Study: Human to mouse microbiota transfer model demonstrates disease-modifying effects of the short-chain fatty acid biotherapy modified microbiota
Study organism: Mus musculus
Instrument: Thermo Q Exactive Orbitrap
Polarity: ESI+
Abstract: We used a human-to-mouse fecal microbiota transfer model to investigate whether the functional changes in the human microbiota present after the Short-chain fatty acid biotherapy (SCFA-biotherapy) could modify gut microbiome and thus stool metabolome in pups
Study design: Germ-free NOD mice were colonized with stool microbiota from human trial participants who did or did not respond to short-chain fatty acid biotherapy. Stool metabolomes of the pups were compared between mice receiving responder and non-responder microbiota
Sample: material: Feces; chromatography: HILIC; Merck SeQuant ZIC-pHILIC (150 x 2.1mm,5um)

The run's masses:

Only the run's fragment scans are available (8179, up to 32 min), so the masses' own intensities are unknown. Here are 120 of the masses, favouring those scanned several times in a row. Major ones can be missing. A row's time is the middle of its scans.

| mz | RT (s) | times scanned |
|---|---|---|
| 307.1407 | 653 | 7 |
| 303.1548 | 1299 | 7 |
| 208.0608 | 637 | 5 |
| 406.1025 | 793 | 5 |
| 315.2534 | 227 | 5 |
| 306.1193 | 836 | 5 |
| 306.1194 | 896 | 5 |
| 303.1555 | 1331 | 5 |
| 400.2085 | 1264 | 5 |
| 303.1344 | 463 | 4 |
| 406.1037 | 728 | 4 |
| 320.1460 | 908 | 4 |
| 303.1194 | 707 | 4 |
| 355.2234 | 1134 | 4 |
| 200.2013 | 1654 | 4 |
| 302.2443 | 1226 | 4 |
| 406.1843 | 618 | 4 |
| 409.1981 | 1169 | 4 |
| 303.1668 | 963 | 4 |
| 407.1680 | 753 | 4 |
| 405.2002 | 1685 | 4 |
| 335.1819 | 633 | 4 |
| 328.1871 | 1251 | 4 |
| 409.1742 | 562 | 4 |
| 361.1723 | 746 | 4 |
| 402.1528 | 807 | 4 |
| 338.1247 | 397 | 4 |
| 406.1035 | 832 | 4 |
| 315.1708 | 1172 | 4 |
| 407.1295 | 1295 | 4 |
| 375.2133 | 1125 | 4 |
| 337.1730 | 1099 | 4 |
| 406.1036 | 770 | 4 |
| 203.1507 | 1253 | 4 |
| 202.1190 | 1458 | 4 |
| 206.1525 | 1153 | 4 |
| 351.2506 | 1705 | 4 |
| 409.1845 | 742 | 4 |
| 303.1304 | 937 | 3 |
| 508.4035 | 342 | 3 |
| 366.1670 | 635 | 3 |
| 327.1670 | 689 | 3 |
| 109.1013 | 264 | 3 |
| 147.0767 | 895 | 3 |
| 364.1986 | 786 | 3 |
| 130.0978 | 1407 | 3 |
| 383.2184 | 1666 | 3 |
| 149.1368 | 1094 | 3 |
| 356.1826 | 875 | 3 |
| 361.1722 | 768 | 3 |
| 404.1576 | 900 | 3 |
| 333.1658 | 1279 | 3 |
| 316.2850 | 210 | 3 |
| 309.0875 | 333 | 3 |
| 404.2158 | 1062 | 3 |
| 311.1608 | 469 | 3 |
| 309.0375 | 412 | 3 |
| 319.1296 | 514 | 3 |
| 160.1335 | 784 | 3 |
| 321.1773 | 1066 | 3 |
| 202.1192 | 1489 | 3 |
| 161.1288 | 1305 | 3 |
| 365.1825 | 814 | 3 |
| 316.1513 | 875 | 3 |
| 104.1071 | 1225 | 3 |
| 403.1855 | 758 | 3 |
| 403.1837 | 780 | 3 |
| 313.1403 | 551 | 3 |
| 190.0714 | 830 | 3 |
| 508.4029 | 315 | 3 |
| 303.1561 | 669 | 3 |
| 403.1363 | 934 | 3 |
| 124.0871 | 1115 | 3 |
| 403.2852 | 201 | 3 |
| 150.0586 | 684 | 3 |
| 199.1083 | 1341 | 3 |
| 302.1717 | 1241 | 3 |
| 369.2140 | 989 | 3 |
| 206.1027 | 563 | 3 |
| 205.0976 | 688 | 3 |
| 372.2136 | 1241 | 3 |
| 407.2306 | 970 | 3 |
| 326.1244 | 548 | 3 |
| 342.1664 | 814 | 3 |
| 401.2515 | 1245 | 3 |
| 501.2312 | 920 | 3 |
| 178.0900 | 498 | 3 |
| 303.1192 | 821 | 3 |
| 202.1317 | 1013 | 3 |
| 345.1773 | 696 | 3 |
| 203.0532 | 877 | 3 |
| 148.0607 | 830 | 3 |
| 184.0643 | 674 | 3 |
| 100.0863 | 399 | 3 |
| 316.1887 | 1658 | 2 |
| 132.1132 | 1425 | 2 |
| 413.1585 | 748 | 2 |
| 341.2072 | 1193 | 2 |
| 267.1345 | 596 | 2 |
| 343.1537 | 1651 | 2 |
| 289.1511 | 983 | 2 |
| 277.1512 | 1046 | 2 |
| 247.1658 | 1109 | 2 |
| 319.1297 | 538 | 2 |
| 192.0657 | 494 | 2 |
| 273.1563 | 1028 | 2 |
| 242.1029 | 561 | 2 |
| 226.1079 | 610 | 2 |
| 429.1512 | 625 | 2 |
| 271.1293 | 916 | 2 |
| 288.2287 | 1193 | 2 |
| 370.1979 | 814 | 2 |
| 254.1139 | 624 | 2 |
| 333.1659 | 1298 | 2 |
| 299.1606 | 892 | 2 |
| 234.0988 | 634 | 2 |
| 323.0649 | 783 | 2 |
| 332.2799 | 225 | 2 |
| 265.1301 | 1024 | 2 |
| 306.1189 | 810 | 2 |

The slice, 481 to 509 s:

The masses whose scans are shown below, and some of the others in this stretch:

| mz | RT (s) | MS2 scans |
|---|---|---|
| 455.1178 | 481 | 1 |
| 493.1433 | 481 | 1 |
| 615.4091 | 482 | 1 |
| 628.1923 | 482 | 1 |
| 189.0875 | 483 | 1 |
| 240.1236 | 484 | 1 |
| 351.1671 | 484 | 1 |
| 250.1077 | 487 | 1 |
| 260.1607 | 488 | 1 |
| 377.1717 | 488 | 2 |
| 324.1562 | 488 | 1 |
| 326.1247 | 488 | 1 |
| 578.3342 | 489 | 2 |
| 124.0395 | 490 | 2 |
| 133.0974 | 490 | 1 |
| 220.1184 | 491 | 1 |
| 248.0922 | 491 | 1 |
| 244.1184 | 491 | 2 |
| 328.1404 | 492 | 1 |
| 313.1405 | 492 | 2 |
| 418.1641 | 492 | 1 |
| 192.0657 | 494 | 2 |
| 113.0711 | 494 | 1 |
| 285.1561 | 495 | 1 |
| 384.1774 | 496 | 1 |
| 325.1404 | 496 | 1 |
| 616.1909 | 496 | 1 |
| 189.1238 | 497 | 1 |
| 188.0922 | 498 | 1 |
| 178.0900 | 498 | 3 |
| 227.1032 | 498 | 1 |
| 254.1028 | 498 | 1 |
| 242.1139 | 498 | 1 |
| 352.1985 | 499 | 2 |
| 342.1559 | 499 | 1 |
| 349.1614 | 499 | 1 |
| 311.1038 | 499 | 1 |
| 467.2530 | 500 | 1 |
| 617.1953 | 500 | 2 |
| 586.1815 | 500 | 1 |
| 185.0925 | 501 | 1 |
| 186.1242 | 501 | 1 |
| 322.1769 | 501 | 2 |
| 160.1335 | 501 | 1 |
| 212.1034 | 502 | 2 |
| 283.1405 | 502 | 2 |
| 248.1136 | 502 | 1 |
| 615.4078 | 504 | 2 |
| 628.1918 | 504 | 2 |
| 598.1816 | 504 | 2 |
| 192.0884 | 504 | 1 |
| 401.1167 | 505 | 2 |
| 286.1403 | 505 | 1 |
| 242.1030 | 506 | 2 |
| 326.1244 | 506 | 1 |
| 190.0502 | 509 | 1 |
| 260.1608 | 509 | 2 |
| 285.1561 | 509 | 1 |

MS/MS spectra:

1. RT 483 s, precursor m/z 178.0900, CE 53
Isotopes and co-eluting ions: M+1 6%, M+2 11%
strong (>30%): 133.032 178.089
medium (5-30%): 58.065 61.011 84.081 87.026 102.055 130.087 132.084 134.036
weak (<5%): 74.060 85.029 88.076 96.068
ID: Likely formula C7H15NO2S ([M+H]+, ion C7H16NO2S+).
Peak assignments: 178.089: C7H16NO2S+ precursor; 133.032: C5H9O2S+ loss of C2H7N; 132.084: C6H14NS+ loss of CH2O2; 130.087: C6H12NO2+ loss of CH4S; 102.055: C4H8NO2+ loss of C3H8S; 87.026: C4H7S+ loss of C3H9NO2; 84.081: C5H10N+ loss of C2H6O2S; 61.011: C2H5S+ loss of C5H11NO2; 58.065: C3H8N+ loss of C4H8O2S
Candidates for C7H15NO2S [M+H]+, with the chance of each: 2-(dimethylamino)-4-methylsulfanylbutanoic acid, CSCCC(C(=O)O)N(C)C (0.35); 2-(ethylamino)-4-methylsulfanylbutanoic acid, CCNC(CCSC)C(=O)O (0.06); something else (0.59)

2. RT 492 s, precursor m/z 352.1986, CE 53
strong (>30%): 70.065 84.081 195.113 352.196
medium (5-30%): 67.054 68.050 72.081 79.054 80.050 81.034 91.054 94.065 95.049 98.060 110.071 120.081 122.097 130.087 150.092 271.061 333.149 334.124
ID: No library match. Formula candidates: C16H26N5O4+ 0.44. Low-mass fragments fit 150.092 C9H12NO+, 130.087 C6H12NO2+, 122.097 C8H12N+, 120.081 C8H10N+, 110.071 C5H8N3+, 98.060 C5H8NO+, 95.049 C6H7O+, 94.065 C6H8N+, 91.054 C7H7+, 84.081 C5H10N+, 81.034 C5H5O+, 80.050 C5H6N+, 79.054 C6H7+, 72.081 C4H10N+, 70.065 C4H8N+, 68.050 C4H6N+, 67.054 C5H7+. Often a marker: 110.071 (histidine immonium), 91.054 (benzyl or tropylium), 84.081 (lysine or pipecolate immonium); isomers are possible. The spectrum may be mixed.

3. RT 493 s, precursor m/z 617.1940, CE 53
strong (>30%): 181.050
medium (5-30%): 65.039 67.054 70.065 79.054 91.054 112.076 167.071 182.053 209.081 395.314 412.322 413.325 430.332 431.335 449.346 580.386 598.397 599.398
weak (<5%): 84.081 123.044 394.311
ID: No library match. No formula scored well. Low-mass fragments fit 167.071 C9H11O3+, 112.076 C6H10NO+, 91.054 C7H7+, 79.054 C6H7+, 70.065 C4H8N+, 67.054 C5H7+, 65.039 C5H5+. The spectrum may be mixed.

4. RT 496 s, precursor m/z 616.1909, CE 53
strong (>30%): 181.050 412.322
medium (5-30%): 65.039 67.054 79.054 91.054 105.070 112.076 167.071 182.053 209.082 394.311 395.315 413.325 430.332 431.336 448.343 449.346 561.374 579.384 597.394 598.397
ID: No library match. No formula scored well. Low-mass fragments fit 167.071 C9H11O3+, 112.076 C6H10NO+, 105.070 C8H9+, 91.054 C7H7+, 79.054 C6H7+, 67.054 C5H7+, 65.039 C5H5+. The spectrum may be mixed.

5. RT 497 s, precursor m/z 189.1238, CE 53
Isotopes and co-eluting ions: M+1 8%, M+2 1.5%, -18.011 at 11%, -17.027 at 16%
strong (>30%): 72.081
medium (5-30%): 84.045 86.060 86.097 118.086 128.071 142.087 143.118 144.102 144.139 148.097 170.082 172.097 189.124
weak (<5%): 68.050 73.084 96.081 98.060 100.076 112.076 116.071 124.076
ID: The ion is C8H17N2O3+.
Peak assignments: 189.124: C8H17N2O3+ precursor; 172.097: C8H14NO3+ loss of NH3; 148.097: C6H14NO3+ loss of C2H3N; 144.102: C7H14NO2+ loss of CH3NO; 143.118: C7H15N2O+ loss of CH2O2; 142.087: C7H12NO2+ loss of CH5NO; 128.071: C6H10NO2+ loss of C2H7NO; 124.076: C7H10NO+; 118.086: C5H12NO2+ loss of C3H5NO; 116.071: C5H10NO2+ loss of C3H7NO; 112.076: C6H10NO+ loss of C2H7NO2; 100.076: C5H10NO+ loss of C3H7NO2; 98.060: C5H8NO+ loss of C3H9NO2; 96.081: C6H10N+ loss of C2H7NO3; 86.097: C5H12N+ loss of C3H5NO3; 86.060: C4H8NO+ loss of C4H9NO2; 84.045: C4H6NO+ loss of C4H11NO2; 72.081: C4H10N+ loss of C4H7NO3; 68.050: C4H6N+ loss of C4H11NO3

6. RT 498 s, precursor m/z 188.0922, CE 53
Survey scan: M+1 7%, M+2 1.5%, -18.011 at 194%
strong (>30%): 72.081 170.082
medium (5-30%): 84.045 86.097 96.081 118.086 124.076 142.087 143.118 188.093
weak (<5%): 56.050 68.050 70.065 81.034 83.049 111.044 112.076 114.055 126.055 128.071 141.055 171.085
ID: The ion is C8H14NO4+. Another ion of the same compound would help confirm this.
Peak assignments: 188.093: C8H14NO4+ precursor; 170.082: C8H12NO3+ loss of H2O; 142.087: C7H12NO2+ loss of CH2O2; 141.055: C7H9O3+ loss of CH5NO; 128.071: C6H10NO2+ loss of C2H4O2; 124.076: C7H10NO+ loss of CH2O2 + H2O; 118.086: C5H12NO2+ loss of C3H2O2; 96.081: C6H10N+ loss of C2H4O4; 86.097: C5H12N+ loss of C3H2O4; 84.045: C4H6NO+ loss of C4H8O3; 83.049: C5H7O+ loss of C3H7NO3; 81.034: C5H5O+ loss of C3H9NO3; 72.081: C4H10N+ loss of C4H4O4; 68.050: C4H6N+ loss of C4H8O4

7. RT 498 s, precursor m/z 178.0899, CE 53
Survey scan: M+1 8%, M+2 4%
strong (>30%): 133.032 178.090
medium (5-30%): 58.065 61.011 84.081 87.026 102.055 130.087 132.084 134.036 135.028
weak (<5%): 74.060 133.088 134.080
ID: The ion is C7H16NO2S+.
Peak assignments: 178.090: C7H16NO2S+ precursor; 133.032: C5H9O2S+ loss of C2H7N; 132.084: C6H14NS+ loss of CH2O2; 130.087: C6H12NO2+ loss of CH4S; 102.055: C4H8NO2+ loss of C3H8S; 87.026: C4H7S+ loss of C3H9NO2; 84.081: C5H10N+ loss of C2H6O2S; 61.011: C2H5S+ loss of C5H11NO2; 58.065: C3H8N+ loss of C4H8O2S

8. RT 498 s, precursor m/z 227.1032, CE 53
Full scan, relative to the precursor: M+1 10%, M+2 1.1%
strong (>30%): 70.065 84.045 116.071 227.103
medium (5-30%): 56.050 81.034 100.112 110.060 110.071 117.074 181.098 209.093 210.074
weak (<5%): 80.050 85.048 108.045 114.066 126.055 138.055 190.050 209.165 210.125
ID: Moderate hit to PyroGlu-Pro, O=C1CCC(C(=O)N2CCCC2C(=O)O)N1; C10H14N2O4 as [M+H]+. The formula is firmer than the structure.
Peak assignments: 227.103: C10H15N2O4+ precursor; 209.093: C10H13N2O3+ loss of H2O; 181.098: C9H13N2O2+ loss of CH2O2; 138.055: C7H8NO2+ loss of C3H7NO2; 126.055: C6H8NO2+ loss of C4H7NO2; 116.071: C5H10NO2+ loss of C5H5NO2; 110.060: C6H8NO+ loss of C4H7NO3; 84.045: C4H6NO+ loss of C6H9NO3; 70.065: C4H8N+ loss of C6H7NO4; 56.050: C3H6N+ loss of C7H9NO4

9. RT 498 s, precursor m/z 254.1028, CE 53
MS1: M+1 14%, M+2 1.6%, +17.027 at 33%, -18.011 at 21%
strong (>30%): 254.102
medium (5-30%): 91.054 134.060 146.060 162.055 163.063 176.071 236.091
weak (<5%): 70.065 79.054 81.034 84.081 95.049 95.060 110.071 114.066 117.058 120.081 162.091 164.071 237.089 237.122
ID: Likely formula C12H15NO5 ([M+H]+, ion C12H16NO5+).
Peak assignments: 254.102: C12H16NO5+ precursor; 176.071: C10H10NO2+ loss of C2H6O3; 164.071: C9H10NO2+ loss of C3H6O3; 163.063: C9H9NO2+•; 162.091: C10H12NO+ loss of C2H4O4; 162.055: C9H8NO2+ loss of C3H8O3; 146.060: C9H8NO+ loss of C3H8O4; 134.060: C8H8NO+ loss of C4H8O4; 120.081: C8H10N+ loss of C4H6O5; 117.058: C8H7N+•; 95.049: C6H7O+ loss of C6H9NO4; 91.054: C7H7+ loss of C5H9NO5; 84.081: C5H10N+ loss of C7H6O5; 81.034: C5H5O+ loss of C7H11NO4; 79.054: C6H7+ loss of C6H9NO5; 70.065: C4H8N+ loss of C8H8O5
Candidates for C12H15NO5 [M+H]+, with the chance of each: O=Cc1ccc2n1CC1(CC(O)C(O)CO1)OC2 (0.21); O=Cc1ccc2n1CC1(CC(O)C(CO)O1)OC2 (0.18); O=Cc1ccc2n1CC1(CC2)OC(O)C(CO)O1 (0.13); something else (0.48)

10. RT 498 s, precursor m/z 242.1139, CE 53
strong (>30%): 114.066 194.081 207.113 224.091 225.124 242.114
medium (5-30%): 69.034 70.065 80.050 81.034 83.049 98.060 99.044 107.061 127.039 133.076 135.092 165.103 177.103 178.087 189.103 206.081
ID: Likely formula C10H15N3O4 ([M+H]+, ion C10H16N3O4+). The spectrum may be mixed.
Peak assignments: 242.114: C10H16N3O4+ precursor; 165.103: C9H13N2O+ loss of CH3NO3; 135.092: C8H11N2+ loss of C2H5NO4; 133.076: C8H9N2+ loss of C2H7NO4; 127.039: C6H7O3+ loss of C4H9N3O; 114.066: C4H8N3O+ loss of C6H8O3; 107.061: C6H7N2+ loss of C4H9NO4; 99.044: C5H7O2+ loss of C5H9N3O2; 98.060: C5H8NO+ loss of C5H8N2O3; 83.049: C5H7O+ loss of C5H9N3O3; 81.034: C5H5O+ loss of C5H11N3O3; 80.050: C5H6N+ loss of C5H10N2O4; 70.065: C4H8N+ loss of C6H8N2O4; 69.034: C4H5O+ loss of C6H11N3O3
Candidates for C10H15N3O4 [M+H]+, with the chance of each: COCc1cn(C2COC3C(O)COC32)nn1 (0.49); something else (0.51)

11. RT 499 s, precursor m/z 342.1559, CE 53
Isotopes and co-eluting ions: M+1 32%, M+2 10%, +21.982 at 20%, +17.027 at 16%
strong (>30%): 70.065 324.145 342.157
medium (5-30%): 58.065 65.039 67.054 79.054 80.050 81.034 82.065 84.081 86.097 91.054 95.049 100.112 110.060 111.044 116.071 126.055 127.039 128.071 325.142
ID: Ion formula probably C17H20N5O3+. The call may need more than this one scan.
Peak assignments: 342.157: C17H20N5O3+ precursor; 128.071: C6H10NO2+; 127.039: C6H7O3+; 126.055: C6H8NO2+; 116.071: C5H10NO2+; 111.044: C6H7O2+; 110.060: C6H8NO+; 100.112: C6H14N+; 95.049: C6H7O+; 91.054: C7H7+; 86.097: C5H12N+; 84.081: C5H10N+; 82.065: C5H8N+; 81.034: C5H5O+; 80.050: C5H6N+; 79.054: C6H7+; 70.065: C4H8N+; 67.054: C5H7+; 65.039: C5H5+; 58.065: C3H8N+

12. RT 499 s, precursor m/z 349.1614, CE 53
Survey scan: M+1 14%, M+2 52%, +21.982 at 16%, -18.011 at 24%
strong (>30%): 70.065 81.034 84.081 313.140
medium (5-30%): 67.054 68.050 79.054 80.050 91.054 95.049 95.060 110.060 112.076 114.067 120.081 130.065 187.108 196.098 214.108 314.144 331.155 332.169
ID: Likely formula C14H24N2O8 ([M+H]+, ion C14H25N2O8+).
Peak assignments: 313.140: C14H21N2O6+ loss of 2 H2O; 214.108: C10H16NO4+ loss of C4H9NO4; 196.098: C10H14NO3+ loss of C4H11NO5; 187.108: C8H15N2O3+ loss of C6H10O5; 130.065: C9H8N+; 120.081: C8H10N+; 112.076: C6H10NO+; 110.060: C6H8NO+; 95.060: C5H7N2+; 95.049: C6H7O+; 91.054: C7H7+; 84.081: C5H10N+; 81.034: C5H5O+; 80.050: C5H6N+; 79.054: C6H7+; 70.065: C4H8N+; 68.050: C4H6N+; 67.054: C5H7+

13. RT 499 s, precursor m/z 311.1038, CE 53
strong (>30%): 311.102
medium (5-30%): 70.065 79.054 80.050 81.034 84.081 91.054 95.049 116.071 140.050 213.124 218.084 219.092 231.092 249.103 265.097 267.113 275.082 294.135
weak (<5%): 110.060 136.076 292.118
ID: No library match. No formula scored well. Precursor loses 2 H2O to 275.082. Low-mass fragments fit 136.076 C8H10NO+, 116.071 C5H10NO2+, 110.060 C6H8NO+, 95.049 C6H7O+, 91.054 C7H7+, 84.081 C5H10N+, 81.034 C5H5O+, 80.050 C5H6N+, 79.054 C6H7+, 70.065 C4H8N+. Often a marker: 136.076 (tyrosine immonium), 91.054 (benzyl or tropylium), 84.081 (lysine or pipecolate immonium); isomers are possible. The spectrum may be mixed.

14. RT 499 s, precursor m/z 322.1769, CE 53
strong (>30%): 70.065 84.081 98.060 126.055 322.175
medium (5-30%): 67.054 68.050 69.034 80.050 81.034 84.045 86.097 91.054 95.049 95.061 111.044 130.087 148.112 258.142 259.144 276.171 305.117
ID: Ion formula probably C16H24N3O4+. The call may need more than this one scan. The spectrum may be mixed.
Peak assignments: 322.175: C16H24N3O4+ precursor; 276.171: C15H22N3O2+ loss of CH2O2; 259.144: C15H19N2O2+ loss of CH5NO2; 148.112: C10H14N+ loss of C6H10N2O4; 130.087: C6H12NO2+ loss of C10H12N2O2; 126.055: C6H8NO2+ loss of C10H16N2O2; 111.044: C6H7O2+; 98.060: C5H8NO+; 95.061: C5H7N2+; 95.049: C6H7O+; 91.054: C7H7+; 86.097: C5H12N+; 84.081: C5H10N+; 84.045: C4H6NO+; 81.034: C5H5O+; 80.050: C5H6N+; 70.065: C4H8N+; 69.034: C4H5O+; 68.050: C4H6N+; 67.054: C5H7+

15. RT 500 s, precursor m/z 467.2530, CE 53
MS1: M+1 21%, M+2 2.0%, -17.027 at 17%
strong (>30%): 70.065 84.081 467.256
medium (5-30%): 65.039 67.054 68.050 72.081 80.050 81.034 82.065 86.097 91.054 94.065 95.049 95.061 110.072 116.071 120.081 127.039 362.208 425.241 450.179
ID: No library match. No formula scored well. Low-mass fragments fit 127.039 C6H7O3+, 120.081 C8H10N+, 116.071 C5H10NO2+, 110.072 C5H8N3+, 95.061 C5H7N2+, 95.049 C6H7O+, 94.065 C6H8N+, 91.054 C7H7+, 86.097 C5H12N+, 84.081 C5H10N+, 82.065 C5H8N+, 81.034 C5H5O+, 80.050 C5H6N+, 72.081 C4H10N+, 70.065 C4H8N+, 68.050 C4H6N+, 67.054 C5H7+, 65.039 C5H5+. Often a marker: 120.081 (phenylalanine immonium), 110.072 (histidine immonium), 91.054 (benzyl or tropylium); isomers are possible.

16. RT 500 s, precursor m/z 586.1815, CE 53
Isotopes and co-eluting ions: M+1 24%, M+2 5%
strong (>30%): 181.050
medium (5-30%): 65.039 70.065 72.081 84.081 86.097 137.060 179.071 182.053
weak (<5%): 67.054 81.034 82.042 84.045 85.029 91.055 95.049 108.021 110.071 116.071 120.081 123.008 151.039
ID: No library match. No formula scored well. Low-mass fragments fit 137.060 C8H9O2+, 86.097 C5H12N+, 84.081 C5H10N+, 72.081 C4H10N+, 70.065 C4H8N+, 65.039 C5H5+. Often a marker: 70.065 (proline immonium); isomers are possible.

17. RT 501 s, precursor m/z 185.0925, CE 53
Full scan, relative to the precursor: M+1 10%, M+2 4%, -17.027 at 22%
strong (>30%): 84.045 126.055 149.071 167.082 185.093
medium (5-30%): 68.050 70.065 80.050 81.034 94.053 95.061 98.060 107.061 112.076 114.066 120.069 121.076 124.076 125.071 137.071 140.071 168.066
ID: The ion is C8H13N2O3+.
Peak assignments: 185.093: C8H13N2O3+ precursor; 168.066: C8H10NO3+ loss of NH3; 167.082: C8H11N2O2+ loss of H2O; 149.071: C8H9N2O+ loss of 2 H2O; 140.071: C7H10NO2+ loss of CH3NO; 137.071: C7H9N2O+ loss of CH4O2; 126.055: C6H8NO2+ loss of C2H5NO; 125.071: C6H9N2O+ loss of C2H4O2; 124.076: C7H10NO+ loss of CH3NO2; 121.076: C7H9N2+ loss of CH2O2 + H2O; 120.069: C7H8N2+•; 112.076: C6H10NO+ loss of C2H3NO2; 107.061: C6H7N2+ loss of C2H6O3; 98.060: C5H8NO+ loss of C3H5NO2; 95.061: C5H7N2+ loss of C3H6O3; 94.053: C5H6N2+•; 84.045: C4H6NO+ loss of C4H7NO2; 81.034: C5H5O+ loss of C3H8N2O2; 80.050: C5H6N+ loss of C3H7NO3; 70.065: C4H8N+ loss of C4H5NO3; 68.050: C4H6N+ loss of C4H7NO3

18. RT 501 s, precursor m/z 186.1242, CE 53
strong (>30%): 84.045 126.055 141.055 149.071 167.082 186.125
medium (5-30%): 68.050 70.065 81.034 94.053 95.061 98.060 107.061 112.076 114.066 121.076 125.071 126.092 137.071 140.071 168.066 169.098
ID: The ion is C8H16N3O2+. The spectrum may be mixed.
Peak assignments: 186.125: C8H16N3O2+ precursor; 169.098: C8H13N2O2+ loss of NH3; 140.071: C7H10NO2+ loss of CH6N2; 137.071: C7H9N2O+; 126.092: C7H12NO+ loss of CH4N2O; 126.055: C6H8NO2+ loss of C2H8N2; 125.071: C6H9N2O+ loss of C2H7NO; 121.076: C7H9N2+; 114.066: C4H8N3O+ loss of C4H8O; 112.076: C6H10NO+ loss of C2H6N2O; 107.061: C6H7N2+; 98.060: C5H8NO+ loss of C3H8N2O; 95.061: C5H7N2+ loss of C3H9NO2; 94.053: C5H6N2+•; 84.045: C4H6NO+ loss of C4H10N2O; 81.034: C5H5O+ loss of C3H11N3O; 70.065: C4H8N+ loss of C4H8N2O2; 68.050: C4H6N+ loss of C4H10N2O2

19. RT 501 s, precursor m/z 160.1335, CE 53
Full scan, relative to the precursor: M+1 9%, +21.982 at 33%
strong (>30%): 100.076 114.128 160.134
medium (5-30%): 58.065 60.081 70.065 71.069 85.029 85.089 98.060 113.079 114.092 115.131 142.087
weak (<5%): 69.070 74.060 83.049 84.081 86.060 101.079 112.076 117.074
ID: The ion is C8H18NO2+.
Peak assignments: 160.134: C8H18NO2+ precursor; 114.128: C7H16N+ loss of CH2O2; 114.092: C6H12NO+ loss of C2H6O; 100.076: C5H10NO+ loss of C3H8O; 98.060: C5H8NO+; 86.060: C4H8NO+ loss of C4H10O; 85.029: C4H5O2+; 84.081: C5H10N+ loss of C3H8O2; 74.060: C3H8NO+ loss of C5H10O; 70.065: C4H8N+ loss of C4H10O2; 69.070: C5H9+ loss of C3H9NO2; 60.081: C3H10N+ loss of C5H8O2; 58.065: C3H8N+ loss of C5H10O2

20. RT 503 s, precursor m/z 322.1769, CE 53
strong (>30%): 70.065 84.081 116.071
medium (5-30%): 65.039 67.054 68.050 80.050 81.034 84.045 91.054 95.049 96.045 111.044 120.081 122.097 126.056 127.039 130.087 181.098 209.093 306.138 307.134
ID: Ion formula probably C16H24N3O4+. The spectrum may be mixed.
Peak assignments: 209.093: C10H13N2O3+ loss of C6H11NO; 181.098: C9H13N2O2+ loss of C7H11NO2; 130.087: C6H12NO2+ loss of C10H12N2O2; 127.039: C6H7O3+ loss of C10H17N3O; 126.056: C6H8NO2+ loss of C10H16N2O2; 122.097: C8H12N+; 120.081: C8H10N+; 116.071: C5H10NO2+; 111.044: C6H7O2+; 96.045: C5H6NO+; 95.049: C6H7O+; 91.054: C7H7+; 84.081: C5H10N+; 84.045: C4H6NO+; 81.034: C5H5O+; 80.050: C5H6N+; 70.065: C4H8N+; 68.050: C4H6N+; 67.054: C5H7+; 65.039: C5H5+

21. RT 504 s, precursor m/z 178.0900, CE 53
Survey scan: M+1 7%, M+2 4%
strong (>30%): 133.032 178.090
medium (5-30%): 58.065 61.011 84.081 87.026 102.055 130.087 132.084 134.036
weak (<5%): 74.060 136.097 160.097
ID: The ion is C7H16NO2S+.
Peak assignments: 178.090: C7H16NO2S+ precursor; 133.032: C5H9O2S+ loss of C2H7N; 132.084: C6H14NS+ loss of CH2O2; 130.087: C6H12NO2+ loss of CH4S; 102.055: C4H8NO2+ loss of C3H8S; 87.026: C4H7S+ loss of C3H9NO2; 84.081: C5H10N+ loss of C2H6O2S; 61.011: C2H5S+ loss of C5H11NO2; 58.065: C3H8N+ loss of C4H8O2S

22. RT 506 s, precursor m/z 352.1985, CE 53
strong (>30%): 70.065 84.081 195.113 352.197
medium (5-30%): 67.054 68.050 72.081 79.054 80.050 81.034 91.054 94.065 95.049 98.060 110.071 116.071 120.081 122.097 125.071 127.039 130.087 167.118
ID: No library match. Formula candidates: C16H26N5O4+ 0.82. The first would be C16H25N5O4 as [M+H]+. If C16H26N5O4+: assigned product ions: 195.113 C10H15N2O2+, 167.118 C9H15N2O+, 130.087 C6H12NO2+, 127.039 C6H7O3+, 125.071 C6H9N2O+, 122.097 C8H12N+, 120.081 C8H10N+, 116.071 C5H10NO2+, 110.071 C5H8N3+, 98.060 C5H8NO+, 95.049 C6H7O+, 94.065 C6H8N+, 91.054 C7H7+, 84.081 C5H10N+, 81.034 C5H5O+, 80.050 C5H6N+, 79.054 C6H7+, 72.081 C4H10N+, 70.065 C4H8N+, 68.050 C4H6N+, 67.054 C5H7+. The spectrum may be mixed.

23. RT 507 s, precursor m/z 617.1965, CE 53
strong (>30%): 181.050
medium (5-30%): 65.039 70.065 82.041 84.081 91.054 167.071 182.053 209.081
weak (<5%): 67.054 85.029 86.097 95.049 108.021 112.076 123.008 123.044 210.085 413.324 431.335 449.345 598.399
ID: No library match. Formula candidates: C22H38N2O16P+ 0.21. Low-mass fragments fit 167.071 C9H11O3+, 91.054 C7H7+, 84.081 C5H10N+, 70.065 C4H8N+, 65.039 C5H5+. The spectrum may be mixed.

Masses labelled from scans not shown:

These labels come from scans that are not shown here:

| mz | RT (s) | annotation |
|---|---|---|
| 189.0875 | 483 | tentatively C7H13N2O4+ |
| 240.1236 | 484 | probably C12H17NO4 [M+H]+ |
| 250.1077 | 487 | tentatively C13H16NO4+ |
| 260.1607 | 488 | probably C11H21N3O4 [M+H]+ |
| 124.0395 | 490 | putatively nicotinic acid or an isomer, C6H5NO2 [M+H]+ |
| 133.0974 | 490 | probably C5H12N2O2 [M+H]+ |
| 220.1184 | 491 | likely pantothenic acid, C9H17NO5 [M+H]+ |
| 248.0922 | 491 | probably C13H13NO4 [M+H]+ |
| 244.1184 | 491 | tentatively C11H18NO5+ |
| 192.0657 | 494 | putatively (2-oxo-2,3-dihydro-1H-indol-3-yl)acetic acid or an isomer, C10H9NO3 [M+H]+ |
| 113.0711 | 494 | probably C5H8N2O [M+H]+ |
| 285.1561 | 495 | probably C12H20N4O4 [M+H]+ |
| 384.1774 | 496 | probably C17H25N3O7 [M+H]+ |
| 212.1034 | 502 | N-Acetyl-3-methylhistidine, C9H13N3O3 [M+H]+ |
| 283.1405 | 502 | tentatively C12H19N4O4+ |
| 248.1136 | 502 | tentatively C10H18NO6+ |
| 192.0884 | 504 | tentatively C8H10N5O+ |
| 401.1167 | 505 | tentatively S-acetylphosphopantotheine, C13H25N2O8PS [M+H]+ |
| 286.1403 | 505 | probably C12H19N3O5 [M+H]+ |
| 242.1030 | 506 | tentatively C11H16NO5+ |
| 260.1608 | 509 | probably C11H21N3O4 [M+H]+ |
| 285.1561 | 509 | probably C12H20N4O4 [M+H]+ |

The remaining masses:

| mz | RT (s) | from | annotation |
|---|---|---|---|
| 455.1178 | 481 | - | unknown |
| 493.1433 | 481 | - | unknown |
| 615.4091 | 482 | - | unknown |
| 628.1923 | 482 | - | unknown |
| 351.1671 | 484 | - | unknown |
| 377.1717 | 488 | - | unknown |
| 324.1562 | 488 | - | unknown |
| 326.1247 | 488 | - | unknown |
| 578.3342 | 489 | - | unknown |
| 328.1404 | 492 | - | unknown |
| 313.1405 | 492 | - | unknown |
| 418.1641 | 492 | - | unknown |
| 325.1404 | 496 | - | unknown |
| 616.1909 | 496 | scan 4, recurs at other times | unknown (perhaps background, or a peak's tail) |
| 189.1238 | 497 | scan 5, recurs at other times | C8H17N2O3+ (perhaps background, or a peak's tail) |
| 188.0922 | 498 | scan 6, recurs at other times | probably C8H14NO4+ (perhaps background, or a peak's tail) |
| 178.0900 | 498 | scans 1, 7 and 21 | probably C7H15NO2S [M+H]+ |
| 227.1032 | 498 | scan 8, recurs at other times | tentatively PyroGlu-Pro or an isomer, C10H14N2O4 [M+H]+ (perhaps background, or a peak's tail) |
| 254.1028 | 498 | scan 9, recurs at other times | probably C12H15NO5 [M+H]+ (perhaps background, or a peak's tail) |
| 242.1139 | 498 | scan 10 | probably C10H15N3O4 [M+H]+ (the spectrum may be mixed) |
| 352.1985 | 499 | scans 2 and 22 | unknown |
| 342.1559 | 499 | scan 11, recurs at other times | tentatively C17H20N5O3+ (perhaps background, or a peak's tail) |
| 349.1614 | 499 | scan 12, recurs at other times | probably C14H24N2O8 [M+H]+ (perhaps background, or a peak's tail) |
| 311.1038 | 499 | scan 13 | unknown |
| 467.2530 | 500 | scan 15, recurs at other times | unknown (perhaps background, or a peak's tail) |
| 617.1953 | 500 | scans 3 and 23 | unknown |
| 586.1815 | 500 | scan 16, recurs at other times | unknown (perhaps background, or a peak's tail) |
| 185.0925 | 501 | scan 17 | C8H13N2O3+ |
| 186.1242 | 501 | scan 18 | C8H16N3O2+ (the spectrum may be mixed) |
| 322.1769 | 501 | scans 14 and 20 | tentatively C16H24N3O4+ (the spectrum may be mixed) |
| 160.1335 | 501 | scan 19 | C8H18NO2+ |
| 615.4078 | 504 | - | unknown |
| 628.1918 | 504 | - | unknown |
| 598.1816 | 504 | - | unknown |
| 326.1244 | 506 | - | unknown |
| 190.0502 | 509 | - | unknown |